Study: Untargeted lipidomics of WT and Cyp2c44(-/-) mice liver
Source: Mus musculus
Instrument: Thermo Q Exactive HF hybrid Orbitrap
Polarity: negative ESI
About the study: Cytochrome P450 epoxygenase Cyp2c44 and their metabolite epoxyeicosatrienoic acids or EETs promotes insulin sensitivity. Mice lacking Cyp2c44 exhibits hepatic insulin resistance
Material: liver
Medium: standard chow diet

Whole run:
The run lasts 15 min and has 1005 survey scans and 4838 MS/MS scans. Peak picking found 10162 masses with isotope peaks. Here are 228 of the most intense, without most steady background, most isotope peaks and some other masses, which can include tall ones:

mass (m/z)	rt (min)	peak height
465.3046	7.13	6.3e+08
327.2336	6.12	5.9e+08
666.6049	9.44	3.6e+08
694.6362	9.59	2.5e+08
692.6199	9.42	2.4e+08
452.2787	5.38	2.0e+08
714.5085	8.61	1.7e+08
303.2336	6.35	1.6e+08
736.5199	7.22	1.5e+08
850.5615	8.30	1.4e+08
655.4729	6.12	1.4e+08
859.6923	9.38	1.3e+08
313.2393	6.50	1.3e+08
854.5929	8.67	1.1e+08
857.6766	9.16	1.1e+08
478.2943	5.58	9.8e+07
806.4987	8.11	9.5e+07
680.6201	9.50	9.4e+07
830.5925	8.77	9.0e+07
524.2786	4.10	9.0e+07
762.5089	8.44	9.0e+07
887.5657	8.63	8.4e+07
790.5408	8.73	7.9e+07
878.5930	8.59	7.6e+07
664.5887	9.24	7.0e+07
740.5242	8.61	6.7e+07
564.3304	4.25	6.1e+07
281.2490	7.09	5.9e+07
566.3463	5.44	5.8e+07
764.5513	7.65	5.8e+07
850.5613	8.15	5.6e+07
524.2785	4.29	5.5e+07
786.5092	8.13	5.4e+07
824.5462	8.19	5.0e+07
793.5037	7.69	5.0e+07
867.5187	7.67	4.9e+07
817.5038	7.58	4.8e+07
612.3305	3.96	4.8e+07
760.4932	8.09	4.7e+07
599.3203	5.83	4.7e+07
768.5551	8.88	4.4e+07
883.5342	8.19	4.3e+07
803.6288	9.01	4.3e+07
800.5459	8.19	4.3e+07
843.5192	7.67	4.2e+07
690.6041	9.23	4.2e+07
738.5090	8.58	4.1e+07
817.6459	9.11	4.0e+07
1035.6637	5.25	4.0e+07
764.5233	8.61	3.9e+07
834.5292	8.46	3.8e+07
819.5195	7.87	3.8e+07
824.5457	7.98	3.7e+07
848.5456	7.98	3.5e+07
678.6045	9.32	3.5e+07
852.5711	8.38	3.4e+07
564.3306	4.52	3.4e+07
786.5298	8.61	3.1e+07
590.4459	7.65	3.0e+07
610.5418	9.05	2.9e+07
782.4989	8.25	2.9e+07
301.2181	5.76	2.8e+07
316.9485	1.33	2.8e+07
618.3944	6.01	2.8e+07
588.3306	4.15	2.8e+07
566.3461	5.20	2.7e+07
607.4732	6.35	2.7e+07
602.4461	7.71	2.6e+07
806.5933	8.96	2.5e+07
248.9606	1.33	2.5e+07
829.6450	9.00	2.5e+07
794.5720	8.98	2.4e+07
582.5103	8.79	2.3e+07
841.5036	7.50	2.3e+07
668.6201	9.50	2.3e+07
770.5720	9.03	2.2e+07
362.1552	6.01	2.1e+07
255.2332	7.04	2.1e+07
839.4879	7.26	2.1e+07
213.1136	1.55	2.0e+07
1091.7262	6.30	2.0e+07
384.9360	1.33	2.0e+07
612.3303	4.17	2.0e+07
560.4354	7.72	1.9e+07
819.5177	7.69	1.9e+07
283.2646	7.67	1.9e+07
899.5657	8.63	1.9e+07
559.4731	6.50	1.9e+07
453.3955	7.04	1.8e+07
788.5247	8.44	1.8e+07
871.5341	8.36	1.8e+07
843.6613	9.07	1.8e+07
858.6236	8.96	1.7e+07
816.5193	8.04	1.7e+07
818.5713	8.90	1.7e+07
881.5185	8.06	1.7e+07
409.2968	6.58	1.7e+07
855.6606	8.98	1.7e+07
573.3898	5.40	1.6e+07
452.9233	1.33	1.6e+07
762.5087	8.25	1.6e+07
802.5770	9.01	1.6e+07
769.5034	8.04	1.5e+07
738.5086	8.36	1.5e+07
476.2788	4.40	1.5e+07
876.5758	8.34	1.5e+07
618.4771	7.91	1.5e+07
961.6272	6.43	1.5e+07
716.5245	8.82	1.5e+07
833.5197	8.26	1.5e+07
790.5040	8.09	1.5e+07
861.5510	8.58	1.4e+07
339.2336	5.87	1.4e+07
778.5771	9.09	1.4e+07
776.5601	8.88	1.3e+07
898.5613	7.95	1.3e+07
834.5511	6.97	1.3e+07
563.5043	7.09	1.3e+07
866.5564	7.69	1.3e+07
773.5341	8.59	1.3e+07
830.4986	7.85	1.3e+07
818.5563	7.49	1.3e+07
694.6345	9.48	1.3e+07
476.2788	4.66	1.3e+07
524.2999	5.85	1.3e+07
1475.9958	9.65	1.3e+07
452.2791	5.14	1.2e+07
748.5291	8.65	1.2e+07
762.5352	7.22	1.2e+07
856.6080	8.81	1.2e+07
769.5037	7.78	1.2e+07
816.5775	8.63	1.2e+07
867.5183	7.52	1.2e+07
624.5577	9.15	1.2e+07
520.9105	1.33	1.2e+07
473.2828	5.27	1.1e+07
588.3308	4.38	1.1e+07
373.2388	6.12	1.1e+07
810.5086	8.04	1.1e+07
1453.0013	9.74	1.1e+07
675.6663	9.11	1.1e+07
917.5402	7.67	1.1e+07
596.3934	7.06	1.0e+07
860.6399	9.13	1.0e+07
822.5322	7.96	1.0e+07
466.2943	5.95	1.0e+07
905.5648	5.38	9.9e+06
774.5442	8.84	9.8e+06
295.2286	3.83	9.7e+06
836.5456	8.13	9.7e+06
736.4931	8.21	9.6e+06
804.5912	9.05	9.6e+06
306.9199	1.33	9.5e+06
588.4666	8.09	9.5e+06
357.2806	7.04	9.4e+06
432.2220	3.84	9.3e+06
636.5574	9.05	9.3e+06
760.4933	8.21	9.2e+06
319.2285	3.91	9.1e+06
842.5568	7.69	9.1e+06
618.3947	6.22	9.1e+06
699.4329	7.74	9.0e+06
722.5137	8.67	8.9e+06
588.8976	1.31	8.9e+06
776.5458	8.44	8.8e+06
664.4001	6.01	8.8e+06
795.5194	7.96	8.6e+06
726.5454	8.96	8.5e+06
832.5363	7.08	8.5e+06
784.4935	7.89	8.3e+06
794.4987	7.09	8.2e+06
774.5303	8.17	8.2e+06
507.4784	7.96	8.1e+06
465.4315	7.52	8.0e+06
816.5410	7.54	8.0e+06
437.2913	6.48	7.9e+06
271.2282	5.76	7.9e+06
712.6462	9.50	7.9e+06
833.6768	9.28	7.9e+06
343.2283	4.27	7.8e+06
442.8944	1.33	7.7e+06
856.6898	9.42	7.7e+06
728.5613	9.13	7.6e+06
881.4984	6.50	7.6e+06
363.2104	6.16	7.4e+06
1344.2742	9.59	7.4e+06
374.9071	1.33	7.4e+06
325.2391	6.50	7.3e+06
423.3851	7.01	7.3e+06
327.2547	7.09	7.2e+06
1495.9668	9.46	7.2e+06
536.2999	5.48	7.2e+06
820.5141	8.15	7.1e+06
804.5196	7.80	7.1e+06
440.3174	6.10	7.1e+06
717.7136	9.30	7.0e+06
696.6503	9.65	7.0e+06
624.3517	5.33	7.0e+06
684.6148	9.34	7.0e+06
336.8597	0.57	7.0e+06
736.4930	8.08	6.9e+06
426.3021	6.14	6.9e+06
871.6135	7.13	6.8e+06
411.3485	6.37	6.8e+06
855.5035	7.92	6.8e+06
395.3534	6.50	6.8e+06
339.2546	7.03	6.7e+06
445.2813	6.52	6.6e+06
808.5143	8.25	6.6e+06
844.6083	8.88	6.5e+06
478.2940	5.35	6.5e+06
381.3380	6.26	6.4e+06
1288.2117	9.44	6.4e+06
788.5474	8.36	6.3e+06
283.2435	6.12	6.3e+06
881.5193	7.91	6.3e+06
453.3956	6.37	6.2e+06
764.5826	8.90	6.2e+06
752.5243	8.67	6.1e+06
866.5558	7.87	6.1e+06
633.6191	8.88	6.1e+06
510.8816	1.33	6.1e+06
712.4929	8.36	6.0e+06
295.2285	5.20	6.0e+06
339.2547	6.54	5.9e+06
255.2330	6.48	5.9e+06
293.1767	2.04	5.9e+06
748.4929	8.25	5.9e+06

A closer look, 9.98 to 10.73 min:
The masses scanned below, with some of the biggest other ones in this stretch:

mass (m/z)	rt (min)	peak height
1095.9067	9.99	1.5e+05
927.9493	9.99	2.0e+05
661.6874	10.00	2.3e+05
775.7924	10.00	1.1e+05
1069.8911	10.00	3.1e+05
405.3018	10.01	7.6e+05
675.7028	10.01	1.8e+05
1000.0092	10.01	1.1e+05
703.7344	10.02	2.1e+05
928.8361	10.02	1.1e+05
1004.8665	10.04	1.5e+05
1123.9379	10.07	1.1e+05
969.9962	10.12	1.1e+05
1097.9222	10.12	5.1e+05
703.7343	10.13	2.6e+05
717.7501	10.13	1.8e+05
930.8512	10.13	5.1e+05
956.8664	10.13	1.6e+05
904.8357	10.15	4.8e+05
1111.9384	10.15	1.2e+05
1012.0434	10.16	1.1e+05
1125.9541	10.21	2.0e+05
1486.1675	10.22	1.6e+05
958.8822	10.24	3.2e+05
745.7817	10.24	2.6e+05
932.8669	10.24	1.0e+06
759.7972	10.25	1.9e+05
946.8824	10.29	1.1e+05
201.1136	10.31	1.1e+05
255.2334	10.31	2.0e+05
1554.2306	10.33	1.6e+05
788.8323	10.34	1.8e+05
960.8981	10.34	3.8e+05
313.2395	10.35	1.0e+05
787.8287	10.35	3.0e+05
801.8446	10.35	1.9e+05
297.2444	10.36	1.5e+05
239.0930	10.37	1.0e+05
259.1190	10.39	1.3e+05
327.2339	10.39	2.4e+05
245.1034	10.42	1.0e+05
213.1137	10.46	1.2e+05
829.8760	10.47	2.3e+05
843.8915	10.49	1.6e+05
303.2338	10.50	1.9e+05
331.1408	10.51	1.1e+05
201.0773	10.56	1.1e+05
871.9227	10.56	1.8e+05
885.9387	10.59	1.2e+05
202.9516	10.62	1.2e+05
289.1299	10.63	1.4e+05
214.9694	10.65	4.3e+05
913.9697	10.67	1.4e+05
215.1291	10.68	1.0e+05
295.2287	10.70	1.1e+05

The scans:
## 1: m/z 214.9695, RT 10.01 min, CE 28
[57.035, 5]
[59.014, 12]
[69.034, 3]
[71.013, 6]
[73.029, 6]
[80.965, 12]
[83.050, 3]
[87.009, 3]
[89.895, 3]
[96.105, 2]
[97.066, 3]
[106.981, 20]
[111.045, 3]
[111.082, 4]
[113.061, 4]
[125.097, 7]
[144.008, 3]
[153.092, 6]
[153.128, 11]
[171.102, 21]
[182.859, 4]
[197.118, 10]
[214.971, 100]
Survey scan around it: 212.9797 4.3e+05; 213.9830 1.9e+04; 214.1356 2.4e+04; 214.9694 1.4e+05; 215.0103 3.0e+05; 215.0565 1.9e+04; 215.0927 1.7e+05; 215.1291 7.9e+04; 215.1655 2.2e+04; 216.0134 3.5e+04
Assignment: Possibly a dimer of the ion at 106.981. No confident formula. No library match. The spectrum may be mixed.

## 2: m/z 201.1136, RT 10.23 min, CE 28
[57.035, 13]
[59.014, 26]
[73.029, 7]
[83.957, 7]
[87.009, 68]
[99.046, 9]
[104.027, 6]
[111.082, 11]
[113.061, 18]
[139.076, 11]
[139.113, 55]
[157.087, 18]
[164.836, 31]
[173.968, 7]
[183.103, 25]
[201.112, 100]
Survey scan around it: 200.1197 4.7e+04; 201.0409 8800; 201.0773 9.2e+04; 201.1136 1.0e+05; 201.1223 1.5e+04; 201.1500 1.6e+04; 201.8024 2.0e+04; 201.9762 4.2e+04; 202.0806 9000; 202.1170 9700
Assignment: Composition C10H17O4-; not identified further. Confidence 1.00.
Assigned peaks:
- 57.035: C3H5O- (loss of C7H12O3)
- 59.014: C2H3O2- (loss of C8H14O2)
- 73.029: C3H5O2- (loss of C7H12O2)
- 87.009: C3H3O3- (loss of C7H14O)
- 99.046: C5H7O2- (loss of C5H10O2)
- 111.082: C7H11O- (loss of C3H6O3)
- 113.061: C6H9O2- (loss of C4H8O2)
- 139.076: C8H11O2- (loss of C2H6O2)
- 139.113: C9H15O- (loss of CH2O3)
- 157.087: C8H13O3- (loss of C2H4O)
- 183.103: C10H15O3- (loss of H2O)
- 201.112: C10H17O4- precursor

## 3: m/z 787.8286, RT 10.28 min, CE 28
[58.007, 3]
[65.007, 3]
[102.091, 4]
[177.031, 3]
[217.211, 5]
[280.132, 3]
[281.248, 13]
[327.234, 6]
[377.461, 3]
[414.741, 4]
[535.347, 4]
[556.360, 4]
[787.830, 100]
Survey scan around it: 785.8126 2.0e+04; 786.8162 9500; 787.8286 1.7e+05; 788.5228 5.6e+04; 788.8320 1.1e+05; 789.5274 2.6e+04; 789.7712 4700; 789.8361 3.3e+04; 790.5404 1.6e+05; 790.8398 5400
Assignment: Best ion formula, uncertain: C54H107O2-. This scan alone may not settle the call.

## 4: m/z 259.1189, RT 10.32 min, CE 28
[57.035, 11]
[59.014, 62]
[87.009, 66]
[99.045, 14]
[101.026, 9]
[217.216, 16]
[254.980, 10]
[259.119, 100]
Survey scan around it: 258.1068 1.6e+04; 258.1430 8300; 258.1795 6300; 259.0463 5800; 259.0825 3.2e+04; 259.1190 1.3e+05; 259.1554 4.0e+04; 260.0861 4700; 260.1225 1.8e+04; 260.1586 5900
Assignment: Composition C12H19O6-; not identified further. Confidence 0.99.
Assigned peaks:
- 57.035: C3H5O-
- 59.014: C2H3O2-
- 87.009: C3H3O3- (loss of C9H16O3)
- 99.045: C5H7O2- (loss of C7H12O4)
- 101.026: C4H5O3- (loss of C8H14O3)
- 259.119: C12H19O6- precursor

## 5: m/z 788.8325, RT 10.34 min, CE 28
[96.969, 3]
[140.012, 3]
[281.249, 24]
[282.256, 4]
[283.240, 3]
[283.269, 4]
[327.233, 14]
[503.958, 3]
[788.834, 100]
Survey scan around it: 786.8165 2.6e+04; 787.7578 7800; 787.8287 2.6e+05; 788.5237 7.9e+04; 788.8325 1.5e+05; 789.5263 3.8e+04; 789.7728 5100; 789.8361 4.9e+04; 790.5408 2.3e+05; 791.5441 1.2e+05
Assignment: Best ion formula, uncertain: C54H107O2-. The selected precursor is its M+1 isotope peak.

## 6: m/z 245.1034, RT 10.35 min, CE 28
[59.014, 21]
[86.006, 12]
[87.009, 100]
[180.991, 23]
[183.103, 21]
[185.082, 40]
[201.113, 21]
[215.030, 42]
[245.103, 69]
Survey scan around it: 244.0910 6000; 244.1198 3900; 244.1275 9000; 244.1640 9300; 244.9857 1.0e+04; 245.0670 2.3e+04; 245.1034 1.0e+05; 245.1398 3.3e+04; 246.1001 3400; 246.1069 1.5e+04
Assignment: Composition C11H17O6-; not identified further. Confidence 1.00.
Assigned peaks:
- 59.014: C2H3O2- (loss of C9H14O4)
- 87.009: C3H3O3- (loss of C8H14O3)
- 183.103: C10H15O3- (loss of CH2O3)
- 185.082: C9H13O4- (loss of C2H4O2)
- 201.113: C10H17O4- (loss of CO2)
- 245.103: C11H17O6- precursor

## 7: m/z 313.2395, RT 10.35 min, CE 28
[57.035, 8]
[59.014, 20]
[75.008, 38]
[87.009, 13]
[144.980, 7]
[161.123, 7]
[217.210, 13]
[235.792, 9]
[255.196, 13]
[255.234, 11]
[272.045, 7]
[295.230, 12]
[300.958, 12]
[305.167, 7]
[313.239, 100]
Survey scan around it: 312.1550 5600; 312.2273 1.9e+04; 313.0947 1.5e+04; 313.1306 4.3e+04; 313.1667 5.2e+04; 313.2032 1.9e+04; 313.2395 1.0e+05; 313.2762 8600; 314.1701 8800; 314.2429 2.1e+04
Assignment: Composition C18H33O4-; not identified further. This scan alone may not settle the call. Confidence 0.93. The spectrum may be mixed.
Assigned peaks:
- 57.035: C3H5O-
- 59.014: C2H3O2-
- 75.008: C2H3O3-
- 87.009: C3H3O3-
- 255.234: C16H31O2- (loss of C2H2O2)
- 313.239: C18H33O4- precursor

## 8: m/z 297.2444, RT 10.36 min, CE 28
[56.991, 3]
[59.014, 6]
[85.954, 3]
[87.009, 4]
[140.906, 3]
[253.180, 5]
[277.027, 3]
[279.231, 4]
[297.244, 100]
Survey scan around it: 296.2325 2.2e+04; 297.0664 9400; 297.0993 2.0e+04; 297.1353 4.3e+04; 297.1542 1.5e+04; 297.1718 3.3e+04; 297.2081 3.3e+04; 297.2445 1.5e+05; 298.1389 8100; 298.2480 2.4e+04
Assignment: Best ion formula, uncertain: C18H33O3-. The spectrum may be mixed.

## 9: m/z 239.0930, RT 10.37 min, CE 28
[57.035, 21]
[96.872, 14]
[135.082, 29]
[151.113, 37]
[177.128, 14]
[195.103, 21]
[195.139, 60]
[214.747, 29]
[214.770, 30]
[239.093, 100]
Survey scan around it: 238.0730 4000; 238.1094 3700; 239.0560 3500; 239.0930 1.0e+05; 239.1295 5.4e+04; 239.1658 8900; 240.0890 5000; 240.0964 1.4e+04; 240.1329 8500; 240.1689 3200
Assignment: Composition C12H15O5-; not identified further. This scan alone may not settle the call.

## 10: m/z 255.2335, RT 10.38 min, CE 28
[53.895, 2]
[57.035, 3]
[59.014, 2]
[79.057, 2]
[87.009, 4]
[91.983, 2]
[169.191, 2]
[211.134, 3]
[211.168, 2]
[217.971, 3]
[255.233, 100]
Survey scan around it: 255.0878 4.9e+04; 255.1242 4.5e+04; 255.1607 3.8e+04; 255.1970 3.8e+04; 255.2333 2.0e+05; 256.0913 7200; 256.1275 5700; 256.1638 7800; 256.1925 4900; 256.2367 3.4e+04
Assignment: C16H31O2-; most likely C16H32O2 as [M-H]-. No structure assigned.

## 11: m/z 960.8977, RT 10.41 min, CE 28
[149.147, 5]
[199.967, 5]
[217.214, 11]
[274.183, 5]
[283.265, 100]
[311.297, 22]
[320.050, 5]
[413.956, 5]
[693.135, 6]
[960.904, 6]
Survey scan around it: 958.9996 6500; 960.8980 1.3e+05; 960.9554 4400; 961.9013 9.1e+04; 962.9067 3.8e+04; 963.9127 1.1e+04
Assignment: Best ion formula, uncertain: C61H118NO6-. Confidence 0.74.
Assigned peaks:
- 283.265: C18H35O2-
- 311.297: C20H39O2-
- 960.904: C61H118NO6- precursor

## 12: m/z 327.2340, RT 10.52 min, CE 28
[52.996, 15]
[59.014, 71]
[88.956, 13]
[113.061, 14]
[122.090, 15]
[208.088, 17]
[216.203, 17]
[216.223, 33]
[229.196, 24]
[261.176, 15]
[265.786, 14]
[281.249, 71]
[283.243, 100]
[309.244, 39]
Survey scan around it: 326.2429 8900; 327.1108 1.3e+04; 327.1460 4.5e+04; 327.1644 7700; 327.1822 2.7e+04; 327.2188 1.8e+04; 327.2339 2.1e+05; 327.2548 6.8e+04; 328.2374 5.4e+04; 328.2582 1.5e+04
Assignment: Composition C22H31O2-; not identified further. Possibly formed in the source.

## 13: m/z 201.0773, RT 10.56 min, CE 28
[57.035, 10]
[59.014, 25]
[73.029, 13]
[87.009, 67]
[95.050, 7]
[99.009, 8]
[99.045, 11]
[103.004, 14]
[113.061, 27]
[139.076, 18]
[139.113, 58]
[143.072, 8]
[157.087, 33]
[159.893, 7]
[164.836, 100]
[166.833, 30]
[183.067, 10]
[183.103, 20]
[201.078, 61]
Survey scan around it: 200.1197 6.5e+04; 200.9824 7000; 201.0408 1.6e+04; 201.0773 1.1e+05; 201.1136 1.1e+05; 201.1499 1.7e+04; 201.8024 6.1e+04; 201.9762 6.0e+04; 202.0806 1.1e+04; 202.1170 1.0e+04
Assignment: Best ion formula, uncertain: C9H13O5-. The call may need more than this one scan. Confidence 0.71. The spectrum may be mixed.
Assigned peaks:
- 57.035: C3H5O- (loss of C6H8O4)
- 59.014: C2H3O2- (loss of C7H10O3)
- 73.029: C3H5O2- (loss of C6H8O3)
- 87.009: C3H3O3- (loss of C6H10O2)
- 95.050: C6H7O- (loss of C3H6O4)
- 99.009: C4H3O3- (loss of C5H10O2)
- 99.045: C5H7O2- (loss of C4H6O3)
- 103.004: C3H3O4- (loss of C6H10O)
- 113.061: C6H9O2- (loss of C3H4O3)
- 139.076: C8H11O2- (loss of CH2O3)
- 143.072: C7H11O3- (loss of C2H2O2)
- 157.087: C8H13O3- (loss of CO2)
- 183.067: C9H11O4- (loss of H2O)
- 201.078: C9H13O5- precursor

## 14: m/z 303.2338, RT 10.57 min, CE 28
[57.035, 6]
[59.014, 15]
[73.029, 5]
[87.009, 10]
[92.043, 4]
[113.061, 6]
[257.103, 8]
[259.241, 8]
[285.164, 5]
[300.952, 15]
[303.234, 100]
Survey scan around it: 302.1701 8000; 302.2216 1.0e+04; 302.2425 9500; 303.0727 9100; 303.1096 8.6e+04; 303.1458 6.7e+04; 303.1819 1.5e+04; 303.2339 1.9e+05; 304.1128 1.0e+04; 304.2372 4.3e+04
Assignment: Best ion formula, uncertain: C20H31O2-. This scan alone may not settle the call. The spectrum may be mixed.

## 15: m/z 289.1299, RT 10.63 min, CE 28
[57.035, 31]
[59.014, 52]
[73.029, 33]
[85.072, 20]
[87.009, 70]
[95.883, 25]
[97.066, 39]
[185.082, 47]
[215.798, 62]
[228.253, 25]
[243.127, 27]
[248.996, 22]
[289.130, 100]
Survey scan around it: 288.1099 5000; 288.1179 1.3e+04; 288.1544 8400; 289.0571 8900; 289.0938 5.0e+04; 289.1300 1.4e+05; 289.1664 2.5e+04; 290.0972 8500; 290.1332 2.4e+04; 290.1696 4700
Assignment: Best ion formula, uncertain: C13H21O7-. Confidence 0.79.
Assigned peaks:
- 57.035: C3H5O-
- 59.014: C2H3O2-
- 73.029: C3H5O2-
- 87.009: C3H3O3-
- 97.066: C6H9O- (loss of C7H12O6)
- 185.082: C9H13O4- (loss of C4H8O3)
- 289.130: C13H21O7- precursor

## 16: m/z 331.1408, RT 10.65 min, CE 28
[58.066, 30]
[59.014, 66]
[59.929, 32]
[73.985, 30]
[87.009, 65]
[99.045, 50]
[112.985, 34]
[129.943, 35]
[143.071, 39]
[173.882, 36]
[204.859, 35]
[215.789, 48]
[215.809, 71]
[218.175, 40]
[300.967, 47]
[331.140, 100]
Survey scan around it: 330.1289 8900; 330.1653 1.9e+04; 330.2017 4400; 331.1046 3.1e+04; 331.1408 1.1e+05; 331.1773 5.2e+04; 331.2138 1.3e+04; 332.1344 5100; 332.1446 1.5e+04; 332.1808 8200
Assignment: Best ion formula, uncertain: C15H23O8-. This scan alone may not settle the call. The spectrum may be mixed.

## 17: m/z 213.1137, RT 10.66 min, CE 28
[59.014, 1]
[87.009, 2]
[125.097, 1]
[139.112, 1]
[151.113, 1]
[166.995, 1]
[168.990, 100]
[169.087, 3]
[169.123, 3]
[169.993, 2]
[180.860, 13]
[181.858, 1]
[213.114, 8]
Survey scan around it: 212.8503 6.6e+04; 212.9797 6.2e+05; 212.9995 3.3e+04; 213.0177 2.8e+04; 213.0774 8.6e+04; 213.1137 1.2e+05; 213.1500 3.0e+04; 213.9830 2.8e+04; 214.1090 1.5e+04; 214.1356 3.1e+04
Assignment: Best ion formula, uncertain: C11H17O4-. Another ion of the same compound would help confirm this. Some main peaks are unassigned, so the spectrum may be mixed. The spectrum may be mixed.

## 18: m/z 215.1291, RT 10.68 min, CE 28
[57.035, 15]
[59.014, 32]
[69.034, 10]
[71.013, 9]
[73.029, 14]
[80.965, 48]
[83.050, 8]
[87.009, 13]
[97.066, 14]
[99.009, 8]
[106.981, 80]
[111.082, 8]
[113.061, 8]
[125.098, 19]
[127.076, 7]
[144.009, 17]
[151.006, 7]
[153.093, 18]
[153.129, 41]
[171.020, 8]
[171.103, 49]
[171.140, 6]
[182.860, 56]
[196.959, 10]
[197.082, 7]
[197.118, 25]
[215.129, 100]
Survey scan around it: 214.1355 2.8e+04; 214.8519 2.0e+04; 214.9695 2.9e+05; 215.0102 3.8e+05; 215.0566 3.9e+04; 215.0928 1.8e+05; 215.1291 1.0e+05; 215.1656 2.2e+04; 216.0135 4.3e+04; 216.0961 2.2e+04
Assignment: Composition C11H19O4-; not identified further. Confidence 1.00. The spectrum may be mixed.
Assigned peaks:
- 57.035: C3H5O- (loss of C8H14O3)
- 59.014: C2H3O2- (loss of C9H16O2)
- 71.013: C3H3O2- (loss of C8H16O2)
- 73.029: C3H5O2- (loss of C8H14O2)
- 83.050: C5H7O- (loss of C6H12O3)
- 87.009: C3H3O3- (loss of C8H16O)
- 97.066: C6H9O- (loss of C5H10O3)
- 99.009: C4H3O3- (loss of C7H16O)
- 111.082: C7H11O- (loss of C4H8O3)
- 113.061: C6H9O2- (loss of C5H10O2)
- 125.098: C8H13O- (loss of C3H6O3)
- 127.076: C7H11O2- (loss of C4H8O2)
- 153.093: C9H13O2- (loss of C2H6O2)
- 153.129: C10H17O- (loss of CH2O3)
- 171.103: C9H15O3- (loss of C2H4O)
- 171.140: C10H19O2- (loss of CO2)
- 197.118: C11H17O3- (loss of H2O)
- 215.129: C11H19O4- precursor

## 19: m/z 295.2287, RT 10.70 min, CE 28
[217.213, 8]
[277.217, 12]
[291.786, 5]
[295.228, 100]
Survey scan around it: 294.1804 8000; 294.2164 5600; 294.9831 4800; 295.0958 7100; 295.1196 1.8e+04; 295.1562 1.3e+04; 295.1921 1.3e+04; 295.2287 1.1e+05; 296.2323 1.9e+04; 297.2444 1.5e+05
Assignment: Best ion formula, uncertain: C18H31O3-. Confidence 0.90. Class: Fatty Acyls.
Assigned peaks:
- 277.217: C18H29O2- (loss of H2O)
- 295.228: C18H31O3- precursor

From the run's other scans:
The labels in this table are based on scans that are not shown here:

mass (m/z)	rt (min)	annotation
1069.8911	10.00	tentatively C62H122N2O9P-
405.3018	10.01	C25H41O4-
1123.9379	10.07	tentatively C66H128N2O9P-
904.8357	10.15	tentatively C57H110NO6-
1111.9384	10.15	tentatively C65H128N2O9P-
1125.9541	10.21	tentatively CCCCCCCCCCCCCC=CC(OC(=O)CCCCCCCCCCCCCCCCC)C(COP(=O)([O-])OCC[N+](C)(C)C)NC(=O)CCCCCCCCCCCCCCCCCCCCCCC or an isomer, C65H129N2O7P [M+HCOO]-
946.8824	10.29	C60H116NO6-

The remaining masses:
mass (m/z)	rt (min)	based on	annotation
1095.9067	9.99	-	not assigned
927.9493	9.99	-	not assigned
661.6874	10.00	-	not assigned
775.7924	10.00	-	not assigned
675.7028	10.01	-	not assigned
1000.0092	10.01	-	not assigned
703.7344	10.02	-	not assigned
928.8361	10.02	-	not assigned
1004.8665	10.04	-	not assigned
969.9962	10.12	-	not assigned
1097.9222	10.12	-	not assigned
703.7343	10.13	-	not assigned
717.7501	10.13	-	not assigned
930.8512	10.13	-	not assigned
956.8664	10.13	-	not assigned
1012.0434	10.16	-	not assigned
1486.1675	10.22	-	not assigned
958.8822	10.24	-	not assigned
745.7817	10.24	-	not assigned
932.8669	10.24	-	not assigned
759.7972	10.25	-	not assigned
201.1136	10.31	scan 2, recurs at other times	C10H17O4- (perhaps background, or a peak's tail)
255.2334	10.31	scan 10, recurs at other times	probably C16H32O2 [M-H]- (perhaps background, or a peak's tail)
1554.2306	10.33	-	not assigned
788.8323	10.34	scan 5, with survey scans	probably an isotope peak of 787.8287
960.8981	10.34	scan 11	tentatively C61H118NO6-
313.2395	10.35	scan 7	probably C18H33O4- (the spectrum may be mixed)
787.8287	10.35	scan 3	tentatively C54H107O2-
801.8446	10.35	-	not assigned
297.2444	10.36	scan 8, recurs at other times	tentatively C18H33O3- (the spectrum may be mixed) (perhaps background, or a peak's tail)
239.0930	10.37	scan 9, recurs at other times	probably C12H15O5- (perhaps background, or a peak's tail)
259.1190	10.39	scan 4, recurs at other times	C12H19O6- (perhaps background, or a peak's tail)
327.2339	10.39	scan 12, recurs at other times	probably C22H31O2- (perhaps background, or a peak's tail)
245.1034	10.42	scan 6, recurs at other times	C11H17O6- (perhaps background, or a peak's tail)
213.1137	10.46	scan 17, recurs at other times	tentatively C11H17O4- (the spectrum may be mixed) (perhaps background, or a peak's tail)
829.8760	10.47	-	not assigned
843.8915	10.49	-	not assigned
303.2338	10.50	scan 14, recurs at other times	tentatively C20H31O2- (the spectrum may be mixed) (perhaps background, or a peak's tail)
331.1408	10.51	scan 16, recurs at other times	tentatively C15H23O8- (the spectrum may be mixed) (perhaps background, or a peak's tail)
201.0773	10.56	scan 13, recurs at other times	tentatively C9H13O5- (the spectrum may be mixed) (perhaps background, or a peak's tail)
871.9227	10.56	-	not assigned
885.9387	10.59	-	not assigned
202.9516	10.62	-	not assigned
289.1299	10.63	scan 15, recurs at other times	tentatively C13H21O7- (perhaps background, or a peak's tail)
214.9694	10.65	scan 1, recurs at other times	not assigned (perhaps background, or a peak's tail)
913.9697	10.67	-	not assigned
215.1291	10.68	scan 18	C11H19O4- (the spectrum may be mixed)
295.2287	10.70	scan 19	tentatively C18H31O3-